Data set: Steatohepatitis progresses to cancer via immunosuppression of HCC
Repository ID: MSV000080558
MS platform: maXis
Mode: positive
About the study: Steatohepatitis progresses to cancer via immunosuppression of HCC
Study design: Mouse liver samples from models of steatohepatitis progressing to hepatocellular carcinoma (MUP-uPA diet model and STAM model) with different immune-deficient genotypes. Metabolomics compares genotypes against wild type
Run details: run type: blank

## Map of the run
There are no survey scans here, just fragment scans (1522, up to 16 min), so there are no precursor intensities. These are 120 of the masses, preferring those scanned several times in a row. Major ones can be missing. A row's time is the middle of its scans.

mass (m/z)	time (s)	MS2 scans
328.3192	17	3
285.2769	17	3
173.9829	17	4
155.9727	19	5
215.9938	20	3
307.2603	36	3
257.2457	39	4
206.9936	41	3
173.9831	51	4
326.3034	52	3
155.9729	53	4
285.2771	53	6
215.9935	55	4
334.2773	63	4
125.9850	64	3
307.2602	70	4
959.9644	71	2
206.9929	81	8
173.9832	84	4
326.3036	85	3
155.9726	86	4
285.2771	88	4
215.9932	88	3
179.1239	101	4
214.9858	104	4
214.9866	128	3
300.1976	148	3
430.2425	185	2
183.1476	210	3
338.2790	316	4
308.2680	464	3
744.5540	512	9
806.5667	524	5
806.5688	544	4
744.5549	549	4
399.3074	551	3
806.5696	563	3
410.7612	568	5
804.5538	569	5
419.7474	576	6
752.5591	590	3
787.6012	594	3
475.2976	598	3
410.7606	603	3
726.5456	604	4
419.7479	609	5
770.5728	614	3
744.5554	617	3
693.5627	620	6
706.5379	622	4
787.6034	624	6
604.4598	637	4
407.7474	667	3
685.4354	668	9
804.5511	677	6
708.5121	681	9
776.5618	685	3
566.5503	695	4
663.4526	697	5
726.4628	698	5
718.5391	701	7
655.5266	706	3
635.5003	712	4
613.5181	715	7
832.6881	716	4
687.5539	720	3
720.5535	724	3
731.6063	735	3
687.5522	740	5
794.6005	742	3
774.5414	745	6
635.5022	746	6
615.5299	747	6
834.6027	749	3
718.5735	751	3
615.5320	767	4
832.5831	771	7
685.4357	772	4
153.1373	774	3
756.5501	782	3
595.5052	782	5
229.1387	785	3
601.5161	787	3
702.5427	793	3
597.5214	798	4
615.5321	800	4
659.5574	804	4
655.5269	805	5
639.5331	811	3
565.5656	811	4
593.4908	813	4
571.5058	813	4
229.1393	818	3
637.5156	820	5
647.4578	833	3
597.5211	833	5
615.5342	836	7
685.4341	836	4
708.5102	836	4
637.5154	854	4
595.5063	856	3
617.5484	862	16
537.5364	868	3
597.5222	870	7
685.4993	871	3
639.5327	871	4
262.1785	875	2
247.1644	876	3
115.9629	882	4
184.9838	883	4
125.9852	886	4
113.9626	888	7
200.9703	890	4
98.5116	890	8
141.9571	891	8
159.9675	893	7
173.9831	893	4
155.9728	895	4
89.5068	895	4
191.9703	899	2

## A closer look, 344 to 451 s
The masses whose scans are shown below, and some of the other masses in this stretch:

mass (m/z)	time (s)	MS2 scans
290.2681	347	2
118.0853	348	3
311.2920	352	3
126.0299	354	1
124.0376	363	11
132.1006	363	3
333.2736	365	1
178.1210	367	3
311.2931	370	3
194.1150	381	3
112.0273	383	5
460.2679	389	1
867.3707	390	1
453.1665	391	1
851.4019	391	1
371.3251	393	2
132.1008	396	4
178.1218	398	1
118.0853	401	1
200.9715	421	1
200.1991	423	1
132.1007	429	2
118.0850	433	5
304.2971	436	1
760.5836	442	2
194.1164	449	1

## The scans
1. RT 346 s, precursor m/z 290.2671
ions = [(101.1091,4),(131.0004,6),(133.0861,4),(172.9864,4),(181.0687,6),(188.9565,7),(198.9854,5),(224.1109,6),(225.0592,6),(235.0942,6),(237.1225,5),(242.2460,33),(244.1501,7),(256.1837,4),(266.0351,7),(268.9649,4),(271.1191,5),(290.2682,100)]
Tentative composition C16H36NO3+. This scan alone may not settle the call.

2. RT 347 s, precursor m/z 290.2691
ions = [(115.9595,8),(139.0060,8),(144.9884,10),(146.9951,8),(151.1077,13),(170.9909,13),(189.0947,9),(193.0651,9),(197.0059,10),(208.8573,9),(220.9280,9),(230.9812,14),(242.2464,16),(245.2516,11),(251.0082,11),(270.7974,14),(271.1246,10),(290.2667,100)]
Tentative composition C16H36NO3+. This scan alone may not settle the call.

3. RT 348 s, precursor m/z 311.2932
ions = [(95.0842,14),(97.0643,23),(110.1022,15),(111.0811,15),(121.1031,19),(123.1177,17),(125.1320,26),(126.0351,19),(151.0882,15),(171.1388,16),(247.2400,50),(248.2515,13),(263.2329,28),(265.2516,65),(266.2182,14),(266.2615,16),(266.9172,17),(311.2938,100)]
Tentative composition C20H39O2+.

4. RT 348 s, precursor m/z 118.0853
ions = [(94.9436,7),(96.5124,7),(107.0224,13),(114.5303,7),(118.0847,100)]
Tentative composition C5H12NO2+. This scan alone may not settle the call.

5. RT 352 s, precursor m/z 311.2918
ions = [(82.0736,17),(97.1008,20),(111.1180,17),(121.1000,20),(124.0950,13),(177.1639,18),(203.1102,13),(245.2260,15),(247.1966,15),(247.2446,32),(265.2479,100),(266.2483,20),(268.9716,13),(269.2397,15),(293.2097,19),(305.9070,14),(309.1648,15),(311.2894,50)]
Losses from the precursor: C2H6O to 265.2479. Fragments with one fitting formula: 111.1180 C8H15+, 97.1008 C7H13+.

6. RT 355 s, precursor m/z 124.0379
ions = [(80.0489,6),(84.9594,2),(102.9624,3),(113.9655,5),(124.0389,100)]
Composition C6H6NO2+; not identified further. This scan alone may not settle the call.

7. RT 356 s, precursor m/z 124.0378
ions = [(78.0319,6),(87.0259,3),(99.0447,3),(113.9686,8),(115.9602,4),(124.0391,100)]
Composition C6H6NO2+; not identified further. This scan alone may not settle the call.

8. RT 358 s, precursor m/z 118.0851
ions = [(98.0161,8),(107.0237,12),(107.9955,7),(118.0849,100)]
Tentative composition C5H12NO2+. This scan alone may not settle the call.

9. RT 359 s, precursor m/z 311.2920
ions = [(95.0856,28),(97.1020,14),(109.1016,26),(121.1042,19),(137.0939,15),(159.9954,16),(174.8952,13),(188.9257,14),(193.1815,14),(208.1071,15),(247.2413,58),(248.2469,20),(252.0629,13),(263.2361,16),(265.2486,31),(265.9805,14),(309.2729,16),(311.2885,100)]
Losses from the precursor: C2H6O to 265.2486. Fragments with one fitting formula: 109.1016 C8H13+, 97.1020 C7H13+.

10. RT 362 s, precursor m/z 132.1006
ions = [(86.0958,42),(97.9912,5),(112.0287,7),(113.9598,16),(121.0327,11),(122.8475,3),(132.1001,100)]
Losses from the precursor: CH2O2 to 86.0958. Fragments with one fitting formula: 86.0958 C5H12N+. Commonly read as 86.0958 (leucine or isoleucine immonium), though other structures fit.

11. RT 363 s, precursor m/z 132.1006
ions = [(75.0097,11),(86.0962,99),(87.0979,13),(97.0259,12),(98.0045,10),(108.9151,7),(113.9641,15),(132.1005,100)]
Likely formula C6H13NO2 ([M+H]+, ion C6H14NO2+). This scan alone may not settle the call.
Peaks:
86.0962: C5H12N+
132.1005: C6H14NO2+ (precursor)
Ranked candidates for C6H13NO2 [M+H]+:
Leucine, CC(C)CC(N)C(=O)O (0.23)
none of these (0.77)

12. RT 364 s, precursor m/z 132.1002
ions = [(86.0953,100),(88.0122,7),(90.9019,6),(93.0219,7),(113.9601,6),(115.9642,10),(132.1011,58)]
Tentatively Leucine, CC(C)CC(N)C(=O)O or a related isomer (C6H13NO2, [M+H]+).
Peaks:
86.0953: C5H12N+
132.1011: C6H14NO2+ (precursor)

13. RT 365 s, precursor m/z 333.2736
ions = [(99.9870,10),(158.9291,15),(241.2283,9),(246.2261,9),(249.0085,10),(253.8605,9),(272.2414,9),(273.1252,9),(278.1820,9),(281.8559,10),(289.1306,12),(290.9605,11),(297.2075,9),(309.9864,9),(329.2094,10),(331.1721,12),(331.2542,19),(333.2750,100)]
Tentative composition C20H38NaO2+. This ion alone may not settle the call.

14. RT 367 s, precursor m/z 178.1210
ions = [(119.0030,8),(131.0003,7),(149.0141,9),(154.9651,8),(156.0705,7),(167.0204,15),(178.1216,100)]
Composition C11H16NO+; not identified further. This scan alone may not settle the call.

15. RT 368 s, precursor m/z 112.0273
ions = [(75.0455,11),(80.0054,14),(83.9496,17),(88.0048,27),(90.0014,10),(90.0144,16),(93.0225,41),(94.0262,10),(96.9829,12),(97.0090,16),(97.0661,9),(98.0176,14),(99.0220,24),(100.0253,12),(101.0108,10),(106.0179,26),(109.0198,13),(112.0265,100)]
Unknown.

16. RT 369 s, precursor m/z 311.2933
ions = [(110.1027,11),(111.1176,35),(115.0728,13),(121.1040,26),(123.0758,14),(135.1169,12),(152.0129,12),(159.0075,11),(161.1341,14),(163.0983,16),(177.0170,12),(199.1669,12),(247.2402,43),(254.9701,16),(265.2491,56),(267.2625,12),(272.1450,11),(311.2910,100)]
Tentative composition C20H39O2+. Much of the strong signal is not assigned to this ion.

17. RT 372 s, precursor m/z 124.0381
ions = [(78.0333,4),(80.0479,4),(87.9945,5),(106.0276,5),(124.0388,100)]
Likely formula C6H5NO2 ([M+H]+, ion C6H6NO2+).
Peaks:
78.0333: C5H4N+
80.0479: C5H6N+
106.0276: C6H4NO+
124.0388: C6H6NO2+ (precursor)
Ranked candidates for C6H5NO2 [M+H]+:
nicotinic acid, O=C(O)c1cccnc1 (0.41)
Picolinic acid, O=C(O)c1ccccn1 (0.04)
none of these (0.55)

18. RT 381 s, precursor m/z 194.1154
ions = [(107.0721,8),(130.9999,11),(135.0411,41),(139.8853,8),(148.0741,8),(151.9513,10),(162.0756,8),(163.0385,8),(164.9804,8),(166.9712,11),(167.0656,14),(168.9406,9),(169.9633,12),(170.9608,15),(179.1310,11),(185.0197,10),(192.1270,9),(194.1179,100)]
Composition C11H16NO2+; not identified further. This scan alone may not settle the call. Much of the strong signal is not assigned to this ion.

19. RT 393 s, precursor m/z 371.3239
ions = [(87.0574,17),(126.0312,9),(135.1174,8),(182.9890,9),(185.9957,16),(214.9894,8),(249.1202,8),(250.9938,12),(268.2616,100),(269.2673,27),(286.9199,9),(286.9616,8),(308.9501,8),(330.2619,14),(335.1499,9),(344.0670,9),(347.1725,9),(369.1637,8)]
Composition C21H43N2O3+; not identified further. This scan alone may not settle the call.
Peaks:
135.1174: C10H15+
268.2616: C17H34NO+

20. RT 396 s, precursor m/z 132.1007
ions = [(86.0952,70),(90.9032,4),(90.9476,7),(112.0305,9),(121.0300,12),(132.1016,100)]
Likely formula C6H13NO2 ([M+H]+, ion C6H14NO2+).
Peaks:
86.0952: C5H12N+
132.1016: C6H14NO2+ (precursor)

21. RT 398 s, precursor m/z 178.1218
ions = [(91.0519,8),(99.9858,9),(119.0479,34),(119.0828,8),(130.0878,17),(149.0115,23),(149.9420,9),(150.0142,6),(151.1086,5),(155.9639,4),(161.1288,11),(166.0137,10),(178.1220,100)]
Composition C11H16NO+; not identified further. This scan alone may not settle the call.

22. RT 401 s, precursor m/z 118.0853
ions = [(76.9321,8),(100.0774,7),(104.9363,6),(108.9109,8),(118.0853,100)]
Tentative composition C5H12NO2+.

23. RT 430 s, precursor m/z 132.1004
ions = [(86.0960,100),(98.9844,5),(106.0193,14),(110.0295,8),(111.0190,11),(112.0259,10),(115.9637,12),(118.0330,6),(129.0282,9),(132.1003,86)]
Likely formula C6H13NO2 ([M+H]+, ion C6H14NO2+). This scan alone may not settle the call.
Peaks:
86.0960: C5H12N+
132.1003: C6H14NO2+ (precursor)
Ranked candidates for C6H13NO2 [M+H]+:
Leucine, CC(C)CC(N)C(=O)O (0.47)
Isoleucine, CCC(C)C(N)C(=O)O (0.06)
none of these (0.47)

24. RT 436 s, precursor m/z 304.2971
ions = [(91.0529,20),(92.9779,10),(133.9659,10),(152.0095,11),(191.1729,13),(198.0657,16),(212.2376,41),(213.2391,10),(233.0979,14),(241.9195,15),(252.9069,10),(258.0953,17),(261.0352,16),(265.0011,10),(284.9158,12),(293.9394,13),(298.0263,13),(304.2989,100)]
Tentatively Benzododecinium, CCCCCCCCCCCC[N+](C)(C)Cc1ccccc1 or a related isomer (C21H38N, [M]+).

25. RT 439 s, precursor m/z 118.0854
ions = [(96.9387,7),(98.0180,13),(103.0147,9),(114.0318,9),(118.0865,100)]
Tentative composition C5H12NO2+.

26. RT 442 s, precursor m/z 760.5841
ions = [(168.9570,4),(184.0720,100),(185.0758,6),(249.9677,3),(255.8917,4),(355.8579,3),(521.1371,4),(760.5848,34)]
Level 3: PC 34:1 | C42H82NO8P | [M+H]+. Sum composition; the individual chains are not resolved.
Peaks:
184.0720: C5H15NO4P+
760.5848: C42H83NO8P+ (precursor)

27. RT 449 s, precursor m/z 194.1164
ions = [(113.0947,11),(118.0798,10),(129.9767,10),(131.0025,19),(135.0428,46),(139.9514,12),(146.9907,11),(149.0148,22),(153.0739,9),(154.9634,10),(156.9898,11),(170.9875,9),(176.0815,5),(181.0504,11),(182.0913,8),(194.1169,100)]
Composition C11H16NO2+; not identified further. This scan alone may not settle the call.

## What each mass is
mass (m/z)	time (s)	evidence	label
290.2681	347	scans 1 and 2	tentatively C16H36NO3+
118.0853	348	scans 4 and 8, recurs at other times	tentatively C5H12NO2+ (perhaps background, or a peak's tail)
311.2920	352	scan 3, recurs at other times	tentatively C20H39O2+ (perhaps background, or a peak's tail)
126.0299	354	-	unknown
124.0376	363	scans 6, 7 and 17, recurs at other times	probably C6H5NO2 [M+H]+ (perhaps background, or a peak's tail)
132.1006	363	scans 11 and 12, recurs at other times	tentatively Leucine or an isomer, C6H13NO2 [M+H]+ (perhaps background, or a peak's tail)
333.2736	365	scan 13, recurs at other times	tentatively C20H38NaO2+ (perhaps background, or a peak's tail)
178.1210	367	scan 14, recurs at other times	probably C11H16NO+ (perhaps background, or a peak's tail)
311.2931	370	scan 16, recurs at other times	tentatively C20H39O2+ (the spectrum may be mixed) (perhaps background, or a peak's tail)
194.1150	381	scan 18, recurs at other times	probably C11H16NO2+ (the spectrum may be mixed) (perhaps background, or a peak's tail)
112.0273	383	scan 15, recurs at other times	unknown (perhaps background, or a peak's tail)
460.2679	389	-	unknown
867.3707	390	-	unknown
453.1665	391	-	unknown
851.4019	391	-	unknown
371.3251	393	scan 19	probably C21H43N2O3+
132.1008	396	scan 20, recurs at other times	probably C6H13NO2 [M+H]+ (perhaps background, or a peak's tail)
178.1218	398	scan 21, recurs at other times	probably C11H16NO+ (perhaps background, or a peak's tail)
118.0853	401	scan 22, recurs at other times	tentatively C5H12NO2+ (perhaps background, or a peak's tail)
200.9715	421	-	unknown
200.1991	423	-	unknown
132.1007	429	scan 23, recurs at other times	probably C6H13NO2 [M+H]+ (perhaps background, or a peak's tail)
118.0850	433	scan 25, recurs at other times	tentatively C5H12NO2+ (perhaps background, or a peak's tail)
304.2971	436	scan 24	tentatively Benzododecinium or an isomer, C21H38N [M]+, usually a lab contaminant
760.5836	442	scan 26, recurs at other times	PC 34:1, C42H82NO8P [M+H]+ (perhaps background, or a peak's tail)
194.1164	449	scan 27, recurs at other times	probably C11H16NO2+ (perhaps background, or a peak's tail)